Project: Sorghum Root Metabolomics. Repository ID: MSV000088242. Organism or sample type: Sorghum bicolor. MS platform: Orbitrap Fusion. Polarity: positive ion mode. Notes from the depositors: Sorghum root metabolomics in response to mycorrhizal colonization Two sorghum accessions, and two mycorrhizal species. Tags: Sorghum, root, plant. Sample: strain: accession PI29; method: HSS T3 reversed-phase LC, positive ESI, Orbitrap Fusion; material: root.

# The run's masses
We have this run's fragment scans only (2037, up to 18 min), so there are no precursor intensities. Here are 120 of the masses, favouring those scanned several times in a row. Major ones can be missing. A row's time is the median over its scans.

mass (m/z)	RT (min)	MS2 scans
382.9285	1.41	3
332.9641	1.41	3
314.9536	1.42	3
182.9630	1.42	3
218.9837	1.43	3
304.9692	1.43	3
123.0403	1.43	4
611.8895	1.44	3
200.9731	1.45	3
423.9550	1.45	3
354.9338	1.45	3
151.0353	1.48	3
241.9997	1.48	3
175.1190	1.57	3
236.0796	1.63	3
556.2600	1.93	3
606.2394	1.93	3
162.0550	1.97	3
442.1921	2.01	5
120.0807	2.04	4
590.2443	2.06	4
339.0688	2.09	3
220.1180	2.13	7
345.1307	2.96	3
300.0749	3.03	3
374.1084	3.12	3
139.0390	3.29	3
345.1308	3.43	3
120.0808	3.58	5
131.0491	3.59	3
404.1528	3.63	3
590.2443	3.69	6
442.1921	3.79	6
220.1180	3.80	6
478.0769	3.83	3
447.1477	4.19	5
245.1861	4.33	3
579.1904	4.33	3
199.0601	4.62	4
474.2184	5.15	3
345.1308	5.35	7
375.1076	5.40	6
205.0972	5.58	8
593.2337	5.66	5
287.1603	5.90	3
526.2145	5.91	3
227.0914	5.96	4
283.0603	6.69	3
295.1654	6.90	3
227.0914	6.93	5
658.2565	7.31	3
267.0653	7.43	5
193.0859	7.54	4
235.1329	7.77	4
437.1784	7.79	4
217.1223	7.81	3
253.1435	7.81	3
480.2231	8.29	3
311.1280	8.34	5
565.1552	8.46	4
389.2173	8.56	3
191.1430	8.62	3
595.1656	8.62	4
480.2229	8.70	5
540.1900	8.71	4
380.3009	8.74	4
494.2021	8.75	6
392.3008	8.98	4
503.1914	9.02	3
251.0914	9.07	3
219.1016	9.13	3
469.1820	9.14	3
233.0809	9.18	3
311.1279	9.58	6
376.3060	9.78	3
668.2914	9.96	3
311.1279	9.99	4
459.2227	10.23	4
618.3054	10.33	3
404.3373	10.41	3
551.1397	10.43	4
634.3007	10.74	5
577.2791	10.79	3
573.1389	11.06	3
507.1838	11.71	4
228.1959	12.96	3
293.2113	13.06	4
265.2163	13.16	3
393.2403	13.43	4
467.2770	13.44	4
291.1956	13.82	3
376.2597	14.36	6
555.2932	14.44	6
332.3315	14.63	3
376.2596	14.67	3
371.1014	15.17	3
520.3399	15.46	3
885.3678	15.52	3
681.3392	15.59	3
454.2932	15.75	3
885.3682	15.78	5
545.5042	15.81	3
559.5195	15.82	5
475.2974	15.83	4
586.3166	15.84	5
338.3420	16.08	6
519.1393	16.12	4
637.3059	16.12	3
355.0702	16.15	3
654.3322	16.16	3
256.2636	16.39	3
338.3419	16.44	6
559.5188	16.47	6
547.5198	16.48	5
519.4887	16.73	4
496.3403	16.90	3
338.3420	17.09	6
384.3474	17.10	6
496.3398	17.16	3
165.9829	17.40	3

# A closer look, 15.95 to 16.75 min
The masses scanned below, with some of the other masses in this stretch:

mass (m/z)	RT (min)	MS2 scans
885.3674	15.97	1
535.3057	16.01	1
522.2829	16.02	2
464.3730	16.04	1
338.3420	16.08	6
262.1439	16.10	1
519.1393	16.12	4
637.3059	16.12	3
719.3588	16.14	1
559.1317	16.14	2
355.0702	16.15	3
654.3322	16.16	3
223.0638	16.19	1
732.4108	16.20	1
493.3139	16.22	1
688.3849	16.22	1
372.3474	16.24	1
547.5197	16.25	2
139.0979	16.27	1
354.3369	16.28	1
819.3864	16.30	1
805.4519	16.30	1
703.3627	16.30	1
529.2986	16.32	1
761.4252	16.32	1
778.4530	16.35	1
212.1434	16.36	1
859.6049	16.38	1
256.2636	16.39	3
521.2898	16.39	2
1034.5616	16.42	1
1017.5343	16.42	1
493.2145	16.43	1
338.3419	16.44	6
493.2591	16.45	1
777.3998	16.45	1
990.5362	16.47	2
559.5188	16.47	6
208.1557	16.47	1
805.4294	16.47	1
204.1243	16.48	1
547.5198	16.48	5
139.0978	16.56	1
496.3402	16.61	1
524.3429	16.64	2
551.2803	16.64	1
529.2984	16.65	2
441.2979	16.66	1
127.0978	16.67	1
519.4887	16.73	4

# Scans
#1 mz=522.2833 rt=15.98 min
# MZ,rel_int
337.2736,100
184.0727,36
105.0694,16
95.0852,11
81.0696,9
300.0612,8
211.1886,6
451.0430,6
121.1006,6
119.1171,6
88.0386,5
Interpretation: C24H45NO9P+; most likely C24H44NO9P as [M+H]+. No structure assigned. Confidence 0.92. Likely class: Glycerophospholipids.
Peak assignments: 81.0696 C6H9+ | 88.0386 C3H6NO2+ | 95.0852 C7H11+ | 105.0694 C8H9+ | 121.1006 C9H13+ | 184.0727 C5H15NO4P+

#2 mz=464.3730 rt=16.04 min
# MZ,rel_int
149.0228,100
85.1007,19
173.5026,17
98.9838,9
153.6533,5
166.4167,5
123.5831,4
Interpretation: Tentative composition C28H50NO4+. Confidence 0.77. Likely class: Benzene and substituted derivatives.
Peak assignments: 85.1007 C6H13+ | 149.0228 C8H5O3+

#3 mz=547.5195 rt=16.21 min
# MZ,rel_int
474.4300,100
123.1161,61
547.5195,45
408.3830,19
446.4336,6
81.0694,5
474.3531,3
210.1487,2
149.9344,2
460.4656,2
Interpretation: The ion is C35H67N2O2+. Confidence 0.93.
Peak assignments: 81.0694 C6H9+ | 123.1161 C9H15+ | 408.3830 C26H50NO2+ | 446.4336 C30H56NO+ | 474.4300 C31H56NO2+ | 547.5195 precursor

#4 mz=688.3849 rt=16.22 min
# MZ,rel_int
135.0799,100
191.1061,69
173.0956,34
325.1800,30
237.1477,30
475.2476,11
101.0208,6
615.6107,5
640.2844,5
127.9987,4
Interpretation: Tentative composition C41H54NO8+. Confidence 0.71.
Peak assignments: 135.0799 C9H11O+ | 173.0956 C12H13O+ | 191.1061 C12H15O2+ | 237.1477 C14H21O3+

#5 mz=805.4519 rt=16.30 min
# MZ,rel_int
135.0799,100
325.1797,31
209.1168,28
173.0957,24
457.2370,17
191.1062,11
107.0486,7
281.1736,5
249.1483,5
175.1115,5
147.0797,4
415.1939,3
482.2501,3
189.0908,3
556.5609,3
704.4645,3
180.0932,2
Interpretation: By mass alone: 135.0799 C9H11O+, 107.0486 C7H7O+. No confident formula. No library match.

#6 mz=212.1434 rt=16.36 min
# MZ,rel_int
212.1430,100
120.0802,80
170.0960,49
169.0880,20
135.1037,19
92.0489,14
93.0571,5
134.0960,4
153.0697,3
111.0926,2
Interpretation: Tentatively N-phenyl-4-propan-2-ylaniline, CC(C)c1ccc(Nc2ccccc2)cc1 (C15H17N, [M+H]+). Confidence 0.69. Likely class: Benzene and substituted derivatives.
Possible structures for C15H17N [M+H]+ (probability): N-phenyl-4-propan-2-ylaniline, CC(C)c1ccc(Nc2ccccc2)cc1: 69% | not listed: 31%
Peak assignments: 92.0489 C6H6N+ | 120.0802 C8H10N+ | 134.0960 C9H12N+ | 135.1037 C9H13N+• | 169.0880 C12H11N+• | 170.0960 C12H12N+ | 212.1430 precursor

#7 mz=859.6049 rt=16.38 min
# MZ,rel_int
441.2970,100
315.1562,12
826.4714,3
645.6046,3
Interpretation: Tentatively Diisononyl phthalate, CC(C)CCCCCCOC(=O)c1ccccc1C(=O)OCCCCCCC(C)C or a related isomer (C26H42O4, [2M+Na]+). Confidence 0.56. Likely class: Benzene and substituted derivatives. Another ion of the same compound would help confirm this.
Peak assignments: 315.1562 C17H24NaO4+ | 441.2970 C28H41O4+

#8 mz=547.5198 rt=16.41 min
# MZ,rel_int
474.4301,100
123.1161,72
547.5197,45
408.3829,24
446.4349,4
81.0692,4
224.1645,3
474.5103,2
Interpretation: C35H67N2O2+; most likely C35H66N2O2 as [M+H]+. No structure assigned.

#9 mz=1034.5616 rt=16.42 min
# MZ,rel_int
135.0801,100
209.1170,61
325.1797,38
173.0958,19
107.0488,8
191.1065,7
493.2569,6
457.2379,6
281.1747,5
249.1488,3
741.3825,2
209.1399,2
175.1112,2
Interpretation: By mass alone: 135.0801 C9H11O+, 107.0488 C7H7O+. No confident formula. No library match.

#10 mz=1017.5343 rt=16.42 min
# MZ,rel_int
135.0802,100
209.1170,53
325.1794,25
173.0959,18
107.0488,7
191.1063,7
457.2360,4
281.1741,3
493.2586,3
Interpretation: By mass alone: 135.0802 C9H11O+, 107.0488 C7H7O+. No confident formula. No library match.

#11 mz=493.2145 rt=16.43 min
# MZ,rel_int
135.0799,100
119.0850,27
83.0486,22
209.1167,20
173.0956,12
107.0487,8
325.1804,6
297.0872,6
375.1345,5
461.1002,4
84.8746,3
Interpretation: By mass alone: 135.0799 C9H11O+, 119.0850 C9H11+, 107.0487 C7H7O+, 83.0486 C5H7O+. No confident formula. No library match.

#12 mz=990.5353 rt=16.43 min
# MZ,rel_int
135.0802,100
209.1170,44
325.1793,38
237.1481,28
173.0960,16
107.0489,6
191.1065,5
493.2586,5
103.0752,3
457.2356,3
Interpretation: By mass alone: 135.0802 C9H11O+, 107.0489 C7H7O+. No confident formula. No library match.

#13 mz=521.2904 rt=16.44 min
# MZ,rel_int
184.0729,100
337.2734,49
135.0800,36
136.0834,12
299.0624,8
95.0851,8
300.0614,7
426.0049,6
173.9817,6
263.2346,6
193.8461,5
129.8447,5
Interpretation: By mass alone: 135.0800 C9H11O+, 95.0851 C7H11+. No confident formula. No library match.

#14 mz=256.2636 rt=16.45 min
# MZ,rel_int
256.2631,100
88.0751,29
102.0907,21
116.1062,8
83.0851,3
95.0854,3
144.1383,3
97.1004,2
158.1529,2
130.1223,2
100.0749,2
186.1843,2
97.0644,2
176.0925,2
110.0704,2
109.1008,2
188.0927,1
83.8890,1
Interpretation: C16H33NO, [M+H]+: Palmitamide or an isomer (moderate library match). CCCCCCCCCCCCCCCC(N)=O Shorthand FA 16:0 amide. Chain, branch and double-bond positions are not determined. Belongs to Lipids and lipid-like molecules > Fatty Acyls.
Peak assignments: 83.0851 C6H11+ | 88.0751 C4H10NO+ | 95.0854 C7H11+ | 97.1004 C7H13+ | 100.0749 C5H10NO+ | 102.0907 C5H12NO+ | 109.1008 C8H13+ | 116.1062 C6H14NO+ | 130.1223 C7H16NO+ | 144.1383 C8H18NO+ | 158.1529 C9H20NO+ | 256.2631 precursor

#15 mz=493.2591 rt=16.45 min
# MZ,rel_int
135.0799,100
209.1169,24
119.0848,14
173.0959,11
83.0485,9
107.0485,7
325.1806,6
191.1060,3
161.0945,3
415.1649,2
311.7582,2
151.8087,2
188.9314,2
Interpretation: C30H37O6+; most likely C30H36O6 as [M+H]+. No structure assigned. Confidence 0.91. Likely class: Benzene and substituted derivatives.
Possible structures for C30H36O6 [M+H]+ (probability): C=C(C)c1ccc(OCC(O)COc2ccc(C(C)(C)c3ccc(OCC(O)CO)cc3)cc2)cc1 (in silico): 18% | not listed: 82%
Peak assignments: 83.0485 C5H7O+ | 107.0485 C7H7O+ | 119.0848 C9H11+ | 135.0799 C9H11O+ | 173.0959 C12H13O+ | 209.1169 C12H17O3+

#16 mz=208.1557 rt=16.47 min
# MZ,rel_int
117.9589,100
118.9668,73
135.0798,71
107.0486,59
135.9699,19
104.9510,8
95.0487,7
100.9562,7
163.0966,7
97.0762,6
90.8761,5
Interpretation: Likely inorganic or metal-containing ion. Confidence 0.80.

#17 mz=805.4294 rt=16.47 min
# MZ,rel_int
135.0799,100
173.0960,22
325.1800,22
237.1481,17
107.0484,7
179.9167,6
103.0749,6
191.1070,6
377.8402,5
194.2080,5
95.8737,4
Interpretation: By mass alone: 135.0799 C9H11O+, 107.0484 C7H7O+, 103.0749 C5H11O2+. No confident formula. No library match.

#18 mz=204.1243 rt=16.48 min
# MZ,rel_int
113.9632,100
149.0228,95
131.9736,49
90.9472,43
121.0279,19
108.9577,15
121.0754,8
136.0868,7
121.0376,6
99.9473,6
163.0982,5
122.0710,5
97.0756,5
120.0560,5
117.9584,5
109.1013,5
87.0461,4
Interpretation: Tentative composition C10H14N5+. This spectrum alone may not be enough to confirm it. Some main peaks are unassigned, so the spectrum may be mixed.

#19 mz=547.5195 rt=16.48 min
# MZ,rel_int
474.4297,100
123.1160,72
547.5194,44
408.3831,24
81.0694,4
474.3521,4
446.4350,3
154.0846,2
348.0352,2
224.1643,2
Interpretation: The ion is C35H67N2O2+. Confidence 0.93.
Peak assignments: 81.0694 C6H9+ | 123.1160 C9H15+ | 408.3831 C26H50NO2+ | 474.4297 C31H56NO2+ | 547.5194 precursor

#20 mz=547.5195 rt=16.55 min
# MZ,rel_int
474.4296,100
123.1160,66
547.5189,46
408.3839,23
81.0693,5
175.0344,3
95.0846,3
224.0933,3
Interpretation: C35H67N2O2+; most likely C35H66N2O2 as [M+H]+. No structure assigned. Confidence 0.91.
Possible structures for C35H66N2O2 [M+H]+ (probability): CCCCCCCCCCCCCCCCCCCCCCC1CC(=O)N(C2CC(C)(C)NC(C)(C)C2)C1=O (in silico): 18% | CCCCCCCCCCCCCCCCC(C)C(C)CC1C(=O)N(C2CC(C)(C)NC(C)(C)C2)C(=O)C1C: 5% | CCCCCCCCCCCCCCCCCCC(C)CC1C(=O)N(C2CC(C)(C)NC(C)(C)C2)C(=O)C1C: 4% | not listed: 73%
Peak assignments: 81.0693 C6H9+ | 123.1160 C9H15+ | 474.4296 C31H56NO2+ | 547.5189 precursor

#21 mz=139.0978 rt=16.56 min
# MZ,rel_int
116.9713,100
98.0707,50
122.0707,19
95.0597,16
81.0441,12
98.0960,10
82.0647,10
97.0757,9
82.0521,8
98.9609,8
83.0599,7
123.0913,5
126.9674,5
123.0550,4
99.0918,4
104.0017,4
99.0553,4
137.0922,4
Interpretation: The ion is C6H11N4+. Some main peaks are unassigned, so the spectrum may be mixed.

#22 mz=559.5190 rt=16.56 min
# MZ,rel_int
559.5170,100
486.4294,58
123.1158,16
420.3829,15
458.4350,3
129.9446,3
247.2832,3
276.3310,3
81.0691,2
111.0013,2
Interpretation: Tentative composition C34H68N2NaO2+. Another ion of the same compound would help confirm this.

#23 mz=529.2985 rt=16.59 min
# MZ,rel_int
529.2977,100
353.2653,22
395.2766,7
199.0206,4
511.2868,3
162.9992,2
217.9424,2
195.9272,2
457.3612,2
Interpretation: C25H46NaO10+; most likely C25H46O10 as [M+Na]+. No structure assigned. Confidence 0.97.
Peak assignments: 199.0206 C6H8NaO6+ | 353.2653 C19H38NaO4+ | 395.2766 C23H39O5+ | 511.2868 C25H44NaO9+ | 529.2977 precursor

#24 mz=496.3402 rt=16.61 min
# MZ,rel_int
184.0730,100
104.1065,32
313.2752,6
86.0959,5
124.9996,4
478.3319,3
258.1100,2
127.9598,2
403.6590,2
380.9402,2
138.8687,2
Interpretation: LPC 16:0, C24H50NO7P, [M+H]+; lysophosphatidylcholine by its class-specific fragments.
Peak assignments: 86.0959 C5H12N+ | 104.1065 C5H14NO+ | 184.0730 C5H15NO4P+

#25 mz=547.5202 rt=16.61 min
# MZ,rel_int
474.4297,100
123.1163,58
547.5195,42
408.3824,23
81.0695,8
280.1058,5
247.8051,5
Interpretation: The ion is C35H67N2O2+. Confidence 0.93.
Peak assignments: 81.0695 C6H9+ | 123.1163 C9H15+ | 408.3824 C26H50NO2+ | 474.4297 C31H56NO2+ | 547.5195 precursor

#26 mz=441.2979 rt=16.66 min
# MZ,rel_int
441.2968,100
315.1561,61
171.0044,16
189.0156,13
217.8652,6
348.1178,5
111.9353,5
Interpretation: Tentatively Diisononyl phthalate, CC(C)CCCCCCOC(=O)c1ccccc1C(=O)OCCCCCCC(C)C or a related isomer (C26H42O4, [M+Na]+). Confidence 0.63. Likely class: Benzene and substituted derivatives.
Peak assignments: 189.0156 C8H6NaO4+ | 315.1561 C17H24NaO4+ | 441.2968 precursor

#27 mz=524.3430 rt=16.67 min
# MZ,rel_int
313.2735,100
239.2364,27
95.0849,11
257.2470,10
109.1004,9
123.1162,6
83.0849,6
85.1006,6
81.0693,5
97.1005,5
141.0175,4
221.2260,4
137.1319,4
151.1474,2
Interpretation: Elutes with scan 23, and together they fit one molecule, C25H46O10, as [M+Na]+ there and [M+NH4]+ here. So this ion is probably C25H50NO10+.

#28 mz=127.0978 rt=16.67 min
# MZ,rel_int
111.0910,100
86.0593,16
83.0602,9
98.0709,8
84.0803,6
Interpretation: By mass alone: 98.0709 C4H8N3+, 86.0593 C4H8NO+, 84.0803 C5H10N+, 83.0602 C4H7N2+. No confident formula. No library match.

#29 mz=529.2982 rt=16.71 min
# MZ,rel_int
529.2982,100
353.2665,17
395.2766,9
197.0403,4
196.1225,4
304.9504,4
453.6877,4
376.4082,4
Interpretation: C25H46NaO10+; most likely C25H46O10 as [M+Na]+. No structure assigned. A better scan would help confirm this. Confidence 0.92.
Peak assignments: 197.0403 C7H10NaO5+ | 353.2665 C21H37O4+ | 395.2766 C23H39O5+ | 529.2982 precursor

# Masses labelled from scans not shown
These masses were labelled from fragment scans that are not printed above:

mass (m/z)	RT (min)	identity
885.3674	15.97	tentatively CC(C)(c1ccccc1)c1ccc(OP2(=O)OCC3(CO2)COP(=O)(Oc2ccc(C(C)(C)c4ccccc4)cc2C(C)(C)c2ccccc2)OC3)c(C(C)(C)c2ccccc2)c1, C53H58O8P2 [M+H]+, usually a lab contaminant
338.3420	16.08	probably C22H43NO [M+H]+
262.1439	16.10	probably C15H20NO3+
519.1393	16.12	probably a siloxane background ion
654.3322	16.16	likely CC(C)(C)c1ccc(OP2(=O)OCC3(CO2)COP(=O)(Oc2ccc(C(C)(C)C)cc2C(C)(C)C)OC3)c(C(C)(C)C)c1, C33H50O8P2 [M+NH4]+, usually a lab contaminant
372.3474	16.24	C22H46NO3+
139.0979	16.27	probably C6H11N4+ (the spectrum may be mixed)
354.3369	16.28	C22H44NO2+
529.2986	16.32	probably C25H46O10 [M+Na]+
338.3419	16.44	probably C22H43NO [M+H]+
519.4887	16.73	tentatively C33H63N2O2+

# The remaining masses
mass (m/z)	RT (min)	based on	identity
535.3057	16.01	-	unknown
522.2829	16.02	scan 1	probably C24H44NO9P [M+H]+
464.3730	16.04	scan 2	tentatively C28H50NO4+
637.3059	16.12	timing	probably [M+H]+ of the molecule that gives 654.3322 (C33H50O8P2), usually a lab contaminant
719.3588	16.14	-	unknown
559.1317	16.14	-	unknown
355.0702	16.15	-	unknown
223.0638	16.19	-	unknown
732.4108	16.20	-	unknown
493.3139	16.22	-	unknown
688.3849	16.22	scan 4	tentatively C41H54NO8+
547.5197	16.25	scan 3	C35H67N2O2+
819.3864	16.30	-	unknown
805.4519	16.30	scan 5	unknown
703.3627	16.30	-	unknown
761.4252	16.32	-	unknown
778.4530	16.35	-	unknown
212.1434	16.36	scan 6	tentatively N-phenyl-4-propan-2-ylaniline, C15H17N [M+H]+, usually a lab contaminant
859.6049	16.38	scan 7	tentatively Diisononyl phthalate or an isomer, C26H42O4 [2M+Na]+, usually a lab contaminant
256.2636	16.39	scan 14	tentatively Palmitamide or an isomer, C16H33NO [M+H]+, usually a lab contaminant
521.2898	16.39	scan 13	unknown
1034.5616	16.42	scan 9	unknown
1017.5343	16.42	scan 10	unknown
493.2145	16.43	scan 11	unknown
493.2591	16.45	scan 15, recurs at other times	probably C30H36O6 [M+H]+ (perhaps background, or a peak's tail)
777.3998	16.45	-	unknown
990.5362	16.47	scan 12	unknown
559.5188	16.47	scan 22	tentatively C34H68N2NaO2+
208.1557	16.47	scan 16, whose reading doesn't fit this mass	unknown
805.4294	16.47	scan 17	unknown
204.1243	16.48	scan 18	tentatively C10H14N5+ (the spectrum may be mixed)
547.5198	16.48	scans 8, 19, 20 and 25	probably C35H66N2O2 [M+H]+
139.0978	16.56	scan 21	probably C6H11N4+ (the spectrum may be mixed)
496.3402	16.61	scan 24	LPC 16:0, C24H50NO7P [M+H]+
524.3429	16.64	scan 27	probably C25H46O10 [M+NH4]+
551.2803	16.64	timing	probably [M+2Na-H]+ of the molecule that gives 524.3429 (C25H46O10)
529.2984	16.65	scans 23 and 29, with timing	probably [M+Na]+ of the molecule that gives 524.3429 (C25H46O10)
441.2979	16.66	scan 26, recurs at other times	tentatively Diisononyl phthalate or an isomer, C26H42O4 [M+Na]+, usually a lab contaminant (perhaps background, or a peak's tail)
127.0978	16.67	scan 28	unknown

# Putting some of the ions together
- At 16.16 min, 2 masses probably come from one molecule, likely CC(C)(C)c1ccc(OP2(=O)OCC3(CO2)COP(=O)(Oc2ccc(C(C)(C)C)cc2C(C)(C)C)OC3)c(C(C)(C)C)c1 (C33H50O8P2), usually a lab contaminant: 654.3322 [M+NH4]+ and 637.3059 [M+H]+.
- At 16.64 min, 3 masses probably come from one molecule, C25H46O10: 524.3429 [M+NH4]+, 529.2984 [M+Na]+ and 551.2803 [M+2Na-H]+.